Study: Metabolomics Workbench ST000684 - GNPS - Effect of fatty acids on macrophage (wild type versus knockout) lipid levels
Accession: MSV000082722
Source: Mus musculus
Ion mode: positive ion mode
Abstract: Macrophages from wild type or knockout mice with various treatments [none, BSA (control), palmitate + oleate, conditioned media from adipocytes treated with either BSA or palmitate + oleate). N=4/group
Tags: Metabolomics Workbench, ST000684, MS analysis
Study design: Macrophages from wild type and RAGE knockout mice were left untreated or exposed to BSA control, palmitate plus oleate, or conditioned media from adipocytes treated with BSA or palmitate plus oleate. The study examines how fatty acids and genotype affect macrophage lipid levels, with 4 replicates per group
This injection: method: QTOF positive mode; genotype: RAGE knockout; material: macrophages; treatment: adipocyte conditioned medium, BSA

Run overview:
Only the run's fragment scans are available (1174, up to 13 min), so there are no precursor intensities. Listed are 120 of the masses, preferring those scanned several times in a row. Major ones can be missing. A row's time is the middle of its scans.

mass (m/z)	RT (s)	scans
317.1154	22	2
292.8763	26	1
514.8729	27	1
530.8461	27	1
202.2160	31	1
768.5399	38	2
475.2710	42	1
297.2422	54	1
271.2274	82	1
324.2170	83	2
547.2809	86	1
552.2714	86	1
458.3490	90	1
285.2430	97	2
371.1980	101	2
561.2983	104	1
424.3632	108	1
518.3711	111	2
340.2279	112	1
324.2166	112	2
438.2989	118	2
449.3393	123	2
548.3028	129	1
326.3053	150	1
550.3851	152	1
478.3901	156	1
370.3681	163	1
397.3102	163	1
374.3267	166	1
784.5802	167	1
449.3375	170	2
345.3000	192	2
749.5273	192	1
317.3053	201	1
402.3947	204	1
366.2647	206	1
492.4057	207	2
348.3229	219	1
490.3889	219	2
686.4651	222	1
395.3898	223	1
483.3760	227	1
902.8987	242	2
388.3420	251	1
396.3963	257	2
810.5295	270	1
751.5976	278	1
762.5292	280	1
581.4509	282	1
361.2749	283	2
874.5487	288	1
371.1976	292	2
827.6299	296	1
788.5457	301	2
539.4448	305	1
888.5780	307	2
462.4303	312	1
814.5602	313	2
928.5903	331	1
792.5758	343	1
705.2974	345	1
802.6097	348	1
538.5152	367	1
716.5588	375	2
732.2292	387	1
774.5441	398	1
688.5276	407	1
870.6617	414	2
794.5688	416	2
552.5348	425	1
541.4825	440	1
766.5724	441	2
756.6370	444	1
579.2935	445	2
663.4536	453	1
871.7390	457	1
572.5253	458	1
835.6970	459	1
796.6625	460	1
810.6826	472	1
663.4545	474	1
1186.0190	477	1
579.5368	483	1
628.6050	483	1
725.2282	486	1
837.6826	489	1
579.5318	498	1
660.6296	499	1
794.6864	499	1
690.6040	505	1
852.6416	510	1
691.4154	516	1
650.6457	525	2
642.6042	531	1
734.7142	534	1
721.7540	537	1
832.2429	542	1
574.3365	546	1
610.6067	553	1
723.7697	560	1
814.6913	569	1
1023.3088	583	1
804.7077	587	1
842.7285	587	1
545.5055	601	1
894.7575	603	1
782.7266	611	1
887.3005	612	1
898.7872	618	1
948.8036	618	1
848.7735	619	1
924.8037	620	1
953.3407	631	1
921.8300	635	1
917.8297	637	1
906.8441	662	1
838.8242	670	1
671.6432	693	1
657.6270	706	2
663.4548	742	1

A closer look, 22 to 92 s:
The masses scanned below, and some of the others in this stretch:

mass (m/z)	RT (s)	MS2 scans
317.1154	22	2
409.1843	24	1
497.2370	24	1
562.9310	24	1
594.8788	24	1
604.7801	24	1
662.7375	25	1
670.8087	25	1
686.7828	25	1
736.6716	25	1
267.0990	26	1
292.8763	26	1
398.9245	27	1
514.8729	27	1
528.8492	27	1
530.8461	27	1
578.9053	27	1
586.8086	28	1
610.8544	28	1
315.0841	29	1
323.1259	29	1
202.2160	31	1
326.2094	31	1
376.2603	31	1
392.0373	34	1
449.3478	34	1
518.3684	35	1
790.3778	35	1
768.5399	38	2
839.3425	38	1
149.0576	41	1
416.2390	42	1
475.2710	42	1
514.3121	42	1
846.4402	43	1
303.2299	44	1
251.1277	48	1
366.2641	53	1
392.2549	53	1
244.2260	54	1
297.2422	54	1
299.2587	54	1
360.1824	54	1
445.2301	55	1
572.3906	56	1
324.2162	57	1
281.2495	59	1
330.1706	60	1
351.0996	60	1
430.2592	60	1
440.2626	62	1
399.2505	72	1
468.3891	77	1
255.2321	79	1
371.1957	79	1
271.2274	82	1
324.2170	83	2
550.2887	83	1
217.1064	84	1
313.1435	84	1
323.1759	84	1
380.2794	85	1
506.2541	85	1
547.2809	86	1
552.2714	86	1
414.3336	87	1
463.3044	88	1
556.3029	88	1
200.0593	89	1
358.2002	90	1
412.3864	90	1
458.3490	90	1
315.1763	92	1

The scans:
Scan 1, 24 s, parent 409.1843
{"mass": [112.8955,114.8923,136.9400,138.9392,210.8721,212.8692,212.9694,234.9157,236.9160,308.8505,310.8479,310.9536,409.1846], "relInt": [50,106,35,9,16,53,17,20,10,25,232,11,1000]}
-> Best ion formula, uncertain: C16H34KO9+. Another ion of the same compound would help confirm this.

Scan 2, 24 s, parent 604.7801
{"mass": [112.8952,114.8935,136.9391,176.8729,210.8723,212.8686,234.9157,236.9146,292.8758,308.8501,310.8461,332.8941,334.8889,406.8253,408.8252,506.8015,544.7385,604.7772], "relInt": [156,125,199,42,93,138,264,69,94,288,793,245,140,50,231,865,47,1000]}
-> Reads as inorganic or metal-containing ion.

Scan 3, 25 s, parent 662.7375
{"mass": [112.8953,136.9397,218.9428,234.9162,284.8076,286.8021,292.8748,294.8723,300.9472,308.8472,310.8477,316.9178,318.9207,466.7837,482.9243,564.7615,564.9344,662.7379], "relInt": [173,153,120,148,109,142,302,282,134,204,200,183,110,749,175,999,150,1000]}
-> Reads as inorganic or metal-containing ion.

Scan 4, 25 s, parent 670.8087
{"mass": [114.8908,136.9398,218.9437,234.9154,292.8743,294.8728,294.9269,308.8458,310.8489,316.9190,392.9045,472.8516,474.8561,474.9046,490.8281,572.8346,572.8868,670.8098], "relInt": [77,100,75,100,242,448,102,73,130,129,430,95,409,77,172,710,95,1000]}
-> Reads as inorganic or metal-containing ion.

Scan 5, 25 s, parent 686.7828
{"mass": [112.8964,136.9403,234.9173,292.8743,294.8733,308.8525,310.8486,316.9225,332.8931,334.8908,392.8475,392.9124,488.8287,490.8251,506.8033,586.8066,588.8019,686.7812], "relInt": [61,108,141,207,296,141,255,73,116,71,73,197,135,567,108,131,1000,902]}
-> Reads as inorganic or metal-containing ion.

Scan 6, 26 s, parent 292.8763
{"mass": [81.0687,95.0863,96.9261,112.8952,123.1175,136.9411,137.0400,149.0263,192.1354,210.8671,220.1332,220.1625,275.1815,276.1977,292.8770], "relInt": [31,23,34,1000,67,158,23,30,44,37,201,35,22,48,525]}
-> Likely salt cluster ion: C2H6O6ClPNaK2+.

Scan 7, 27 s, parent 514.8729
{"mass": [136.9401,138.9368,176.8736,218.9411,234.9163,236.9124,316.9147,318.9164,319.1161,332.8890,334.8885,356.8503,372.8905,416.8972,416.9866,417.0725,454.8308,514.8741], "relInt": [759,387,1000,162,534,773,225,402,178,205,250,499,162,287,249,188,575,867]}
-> Reads as inorganic or metal-containing ion.

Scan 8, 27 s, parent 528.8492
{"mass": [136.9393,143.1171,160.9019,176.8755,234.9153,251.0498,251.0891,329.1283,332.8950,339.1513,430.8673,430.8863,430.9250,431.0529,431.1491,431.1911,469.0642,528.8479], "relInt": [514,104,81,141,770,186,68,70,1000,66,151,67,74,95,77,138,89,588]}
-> Reads as inorganic or metal-containing ion.

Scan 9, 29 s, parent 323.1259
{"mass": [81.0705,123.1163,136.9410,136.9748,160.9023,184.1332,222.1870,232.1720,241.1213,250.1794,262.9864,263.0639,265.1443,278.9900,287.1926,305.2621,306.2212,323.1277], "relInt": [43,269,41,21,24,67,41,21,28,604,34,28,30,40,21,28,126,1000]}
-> Small ions: 123.1163 C9H15+, 81.0705 C6H9+.

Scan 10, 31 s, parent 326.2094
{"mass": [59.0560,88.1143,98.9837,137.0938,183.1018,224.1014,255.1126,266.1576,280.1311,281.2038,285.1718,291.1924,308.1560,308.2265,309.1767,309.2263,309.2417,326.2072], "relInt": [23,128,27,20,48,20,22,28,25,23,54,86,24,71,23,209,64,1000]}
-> Best ion formula, uncertain: C19H29NNaO2+. Another ion of the same compound would help confirm this.

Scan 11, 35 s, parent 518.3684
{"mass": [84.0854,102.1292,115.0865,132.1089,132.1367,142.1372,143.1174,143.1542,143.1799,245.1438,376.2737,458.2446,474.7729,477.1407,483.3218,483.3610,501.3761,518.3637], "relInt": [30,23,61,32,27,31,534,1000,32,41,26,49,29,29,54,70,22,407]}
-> Small ions: 143.1542 C8H19N2+, 115.0865 C5H11N2O+.

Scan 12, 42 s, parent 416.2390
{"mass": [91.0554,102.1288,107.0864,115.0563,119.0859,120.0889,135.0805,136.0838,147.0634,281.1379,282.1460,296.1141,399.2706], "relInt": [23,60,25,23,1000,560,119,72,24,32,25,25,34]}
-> Small ions: 135.0805 C9H11O+, 119.0859 C9H11+. Tentative formulas, best first: C19H34N3O7+, score 0.14.

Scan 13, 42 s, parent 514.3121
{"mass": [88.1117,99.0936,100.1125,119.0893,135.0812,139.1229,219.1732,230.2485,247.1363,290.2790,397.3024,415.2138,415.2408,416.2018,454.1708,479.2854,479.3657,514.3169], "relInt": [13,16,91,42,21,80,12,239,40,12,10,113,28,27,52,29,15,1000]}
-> Small ions: 139.1229 C8H15N2+, 135.0812 C9H11O+, 100.1125 C6H14N+, 88.1117 C5H14N+.

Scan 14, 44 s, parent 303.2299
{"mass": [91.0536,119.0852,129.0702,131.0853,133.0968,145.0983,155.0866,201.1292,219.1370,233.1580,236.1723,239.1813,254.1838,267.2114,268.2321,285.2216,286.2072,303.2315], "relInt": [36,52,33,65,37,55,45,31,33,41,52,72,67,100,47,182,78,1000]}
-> Small ions: 131.0853 C10H11+, 119.0852 C9H11+, 91.0536 C7H7+. Possible markers: 91.0536 (benzyl or tropylium).

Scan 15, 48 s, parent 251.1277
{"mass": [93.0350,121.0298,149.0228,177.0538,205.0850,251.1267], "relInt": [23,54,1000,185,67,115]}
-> Likely formula C14H18O4 ([M+H]+, ion C14H19O4+). Likely class: Benzene and substituted derivatives.
Chance of each structure for C14H18O4 [M+H]+: 2-O-butyl 1-O-ethyl benzene-1,2-dicarboxylate, CCCCOC(=O)c1ccccc1C(=O)OCC, p=29% | none of these, p=71%
Annotated peaks: 149.0228 C8H5O3+ (C6H14O lost) | 177.0538 C10H9O3+ (C4H10O lost) | 205.0850 C12H13O3+ (C2H6O lost) | 251.1267 precursor

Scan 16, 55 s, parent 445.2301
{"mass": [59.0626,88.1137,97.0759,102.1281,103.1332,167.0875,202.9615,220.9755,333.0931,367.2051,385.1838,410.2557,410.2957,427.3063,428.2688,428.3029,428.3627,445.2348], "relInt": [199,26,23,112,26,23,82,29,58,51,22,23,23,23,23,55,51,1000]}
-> Small ions: 102.1281 C6H16N+, 97.0759 C5H9N2+.

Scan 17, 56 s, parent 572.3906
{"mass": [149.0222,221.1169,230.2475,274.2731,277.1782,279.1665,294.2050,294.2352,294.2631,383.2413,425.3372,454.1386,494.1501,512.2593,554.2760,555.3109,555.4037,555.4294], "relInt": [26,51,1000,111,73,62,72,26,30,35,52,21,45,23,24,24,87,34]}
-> Tentative formulas, best first: C29H54N3O8+, score 0.09.

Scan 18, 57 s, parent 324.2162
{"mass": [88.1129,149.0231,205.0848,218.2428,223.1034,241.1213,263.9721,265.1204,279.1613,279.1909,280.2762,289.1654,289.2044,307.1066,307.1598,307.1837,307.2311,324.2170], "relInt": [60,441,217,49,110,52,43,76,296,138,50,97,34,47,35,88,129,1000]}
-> Best ion formula, uncertain: C18H30NO4+. This scan alone may not settle the call.

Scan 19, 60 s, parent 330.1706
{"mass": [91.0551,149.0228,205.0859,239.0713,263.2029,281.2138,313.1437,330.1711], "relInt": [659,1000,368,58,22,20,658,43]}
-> Benzyl butyl phthalate, CCCCOC(=O)c1ccccc1C(=O)OCc1ccccc1 or a close isomer (C19H20O4, [M+NH4]+). Likely class: Benzene and substituted derivatives.
Annotated peaks: 91.0551 C7H7+ | 149.0228 C8H5O3+ (C11H19NO lost) | 205.0859 C12H13O3+ (C7H11NO lost) | 313.1437 C19H21O4+ (NH3 lost) | 330.1711 precursor

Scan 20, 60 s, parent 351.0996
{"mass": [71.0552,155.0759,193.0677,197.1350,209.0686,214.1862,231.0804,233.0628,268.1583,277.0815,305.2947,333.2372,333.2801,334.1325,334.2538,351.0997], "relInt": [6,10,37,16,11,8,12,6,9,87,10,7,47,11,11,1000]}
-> Comes out with scan 19, and together they fit one molecule, C19H20O4, as [M+NH4]+ there and [M+K]+ here. The ion is then C19H20KO4+.

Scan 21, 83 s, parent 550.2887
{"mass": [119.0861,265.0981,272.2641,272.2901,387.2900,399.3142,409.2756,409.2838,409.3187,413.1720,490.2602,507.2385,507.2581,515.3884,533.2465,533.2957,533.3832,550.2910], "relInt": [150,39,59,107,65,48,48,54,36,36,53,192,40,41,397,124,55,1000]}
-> Best ion formula, uncertain: C27H46NNaO7P+. This scan alone may not settle the call.

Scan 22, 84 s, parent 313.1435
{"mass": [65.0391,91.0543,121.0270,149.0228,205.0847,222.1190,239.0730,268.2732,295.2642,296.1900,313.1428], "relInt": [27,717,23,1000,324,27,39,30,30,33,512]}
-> Best ion formula, uncertain: C19H21O4+. Another ion of the same compound would help confirm this.
Annotated peaks: 91.0543 C7H7+ | 149.0228 C8H5O3+ (C11H16O lost) | 313.1428 precursor

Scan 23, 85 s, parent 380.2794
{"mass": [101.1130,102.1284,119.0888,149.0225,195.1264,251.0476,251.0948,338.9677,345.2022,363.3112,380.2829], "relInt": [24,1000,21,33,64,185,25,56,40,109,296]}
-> Small ions: 102.1284 C6H16N+. Tentative formulas, best first: C22H38NO4+, score 0.37.

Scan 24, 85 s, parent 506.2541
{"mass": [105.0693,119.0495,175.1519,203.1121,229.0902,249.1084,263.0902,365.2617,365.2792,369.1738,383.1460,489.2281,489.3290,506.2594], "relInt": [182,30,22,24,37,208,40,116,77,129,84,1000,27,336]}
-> Best ion formula, uncertain: C30H36NO6+.
Annotated peaks: 105.0693 C8H9+ | 263.0902 C14H15O5+ | 369.1738 C25H23NO2+• | 489.2281 C30H33O6+ (NH3 lost) | 506.2594 precursor

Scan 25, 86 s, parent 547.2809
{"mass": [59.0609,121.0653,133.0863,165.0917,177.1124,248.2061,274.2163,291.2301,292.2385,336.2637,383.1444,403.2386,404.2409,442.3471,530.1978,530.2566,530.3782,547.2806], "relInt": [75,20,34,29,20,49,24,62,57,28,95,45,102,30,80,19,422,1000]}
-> Best ion formula, uncertain: C28H45NaO7P+. Another ion of the same compound would help confirm this.

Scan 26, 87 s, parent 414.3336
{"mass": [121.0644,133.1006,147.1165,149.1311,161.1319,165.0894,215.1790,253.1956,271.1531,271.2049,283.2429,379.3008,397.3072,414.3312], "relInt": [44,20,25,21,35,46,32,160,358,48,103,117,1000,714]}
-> The ion is best explained as C22H44N3O4+.
Annotated peaks: 121.0644 C8H9O+ | 253.1956 C19H25+ | 271.2049 C19H27O+ | 283.2429 C21H31+ | 397.3072 C22H41N2O4+ (NH3 lost) | 414.3312 precursor

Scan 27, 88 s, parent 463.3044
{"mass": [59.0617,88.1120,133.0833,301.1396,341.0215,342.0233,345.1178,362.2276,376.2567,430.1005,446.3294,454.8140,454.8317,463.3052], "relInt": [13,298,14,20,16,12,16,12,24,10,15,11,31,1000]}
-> Best ion formula, uncertain: C25H44NaO6+. Another ion of the same compound would help confirm this.

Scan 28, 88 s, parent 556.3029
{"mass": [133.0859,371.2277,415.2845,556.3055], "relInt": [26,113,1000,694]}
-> Best ion formula, uncertain: C28H47NO8P+. Likely class: Glycerophospholipids.
Annotated peaks: 415.2845 C26H39O4+ (C2H8NO4P lost) | 556.3055 precursor

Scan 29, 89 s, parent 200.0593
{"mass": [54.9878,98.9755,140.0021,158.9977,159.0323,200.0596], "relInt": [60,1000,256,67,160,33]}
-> Likely calcium adduct ion: CaC7H14NO3+.

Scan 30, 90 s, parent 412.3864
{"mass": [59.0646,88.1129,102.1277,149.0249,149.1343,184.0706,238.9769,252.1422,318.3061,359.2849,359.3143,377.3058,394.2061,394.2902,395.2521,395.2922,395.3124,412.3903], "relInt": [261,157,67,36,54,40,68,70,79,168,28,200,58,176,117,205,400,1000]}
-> Small ions: 102.1277 C6H16N+, 88.1129 C5H14N+.

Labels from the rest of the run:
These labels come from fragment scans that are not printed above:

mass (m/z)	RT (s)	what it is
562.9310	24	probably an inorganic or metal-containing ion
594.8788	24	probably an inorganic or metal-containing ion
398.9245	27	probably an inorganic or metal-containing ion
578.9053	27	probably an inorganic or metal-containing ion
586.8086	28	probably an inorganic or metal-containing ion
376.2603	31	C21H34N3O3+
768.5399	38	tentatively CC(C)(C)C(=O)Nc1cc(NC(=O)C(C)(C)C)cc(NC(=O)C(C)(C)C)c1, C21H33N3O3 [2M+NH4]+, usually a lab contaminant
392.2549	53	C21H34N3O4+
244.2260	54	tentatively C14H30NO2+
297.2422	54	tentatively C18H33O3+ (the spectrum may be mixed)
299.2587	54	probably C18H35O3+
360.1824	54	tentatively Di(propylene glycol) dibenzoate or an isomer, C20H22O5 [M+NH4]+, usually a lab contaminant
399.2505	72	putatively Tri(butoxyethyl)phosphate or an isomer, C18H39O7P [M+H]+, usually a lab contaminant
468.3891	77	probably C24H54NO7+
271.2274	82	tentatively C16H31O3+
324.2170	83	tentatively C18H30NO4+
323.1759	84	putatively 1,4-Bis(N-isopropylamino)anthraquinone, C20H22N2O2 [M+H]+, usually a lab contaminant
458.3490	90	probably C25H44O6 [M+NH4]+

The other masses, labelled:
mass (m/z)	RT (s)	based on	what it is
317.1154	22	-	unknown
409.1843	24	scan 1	tentatively C16H34KO9+
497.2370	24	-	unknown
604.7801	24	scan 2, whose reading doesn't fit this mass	unknown
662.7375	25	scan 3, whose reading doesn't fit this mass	unknown
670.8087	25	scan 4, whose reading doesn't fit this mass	unknown
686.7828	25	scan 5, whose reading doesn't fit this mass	unknown
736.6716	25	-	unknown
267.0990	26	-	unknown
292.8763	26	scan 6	probably a salt cluster ion
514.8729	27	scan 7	probably an inorganic or metal-containing ion
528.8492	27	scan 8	probably an inorganic or metal-containing ion
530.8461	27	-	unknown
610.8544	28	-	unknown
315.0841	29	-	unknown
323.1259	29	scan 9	unknown
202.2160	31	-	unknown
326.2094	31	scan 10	tentatively C19H29NNaO2+
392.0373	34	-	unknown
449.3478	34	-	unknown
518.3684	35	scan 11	unknown
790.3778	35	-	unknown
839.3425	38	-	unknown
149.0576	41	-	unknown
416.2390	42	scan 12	unknown
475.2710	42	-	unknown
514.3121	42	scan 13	unknown
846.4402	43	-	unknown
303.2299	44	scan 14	unknown
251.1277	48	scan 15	probably C14H18O4 [M+H]+
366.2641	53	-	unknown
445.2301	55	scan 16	unknown
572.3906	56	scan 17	unknown
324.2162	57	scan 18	tentatively C18H30NO4+
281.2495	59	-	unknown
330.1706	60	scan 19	Benzyl butyl phthalate or an isomer, C19H20O4 [M+NH4]+, usually a lab contaminant
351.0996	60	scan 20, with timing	probably [M+K]+ of the molecule that gives 330.1706 (Benzyl butyl phthalate or an isomer), usually a lab contaminant
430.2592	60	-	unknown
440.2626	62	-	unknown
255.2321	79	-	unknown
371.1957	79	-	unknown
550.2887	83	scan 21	tentatively C27H46NNaO7P+
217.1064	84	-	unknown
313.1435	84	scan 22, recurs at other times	tentatively C19H21O4+ (perhaps background, or a peak's tail)
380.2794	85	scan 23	unknown
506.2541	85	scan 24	tentatively C30H36NO6+
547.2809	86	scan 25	tentatively C28H45NaO7P+
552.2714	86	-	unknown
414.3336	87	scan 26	C22H44N3O4+
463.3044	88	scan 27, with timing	probably [M+Na]+ of the molecule that gives 458.3490 (C25H44O6)
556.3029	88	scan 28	tentatively C28H47NO8P+
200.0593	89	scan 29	probably a calcium adduct ion
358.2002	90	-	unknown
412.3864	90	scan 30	unknown
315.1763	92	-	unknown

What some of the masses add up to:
- At 60 s, 2 masses probably come from one molecule, Benzyl butyl phthalate or an isomer (C19H20O4), usually a lab contaminant: 330.1706 [M+NH4]+ and 351.0996 [M+K]+.
- At 90 s, 2 masses probably come from one molecule, C25H44O6: 458.3490 [M+NH4]+ and 463.3044 [M+Na]+.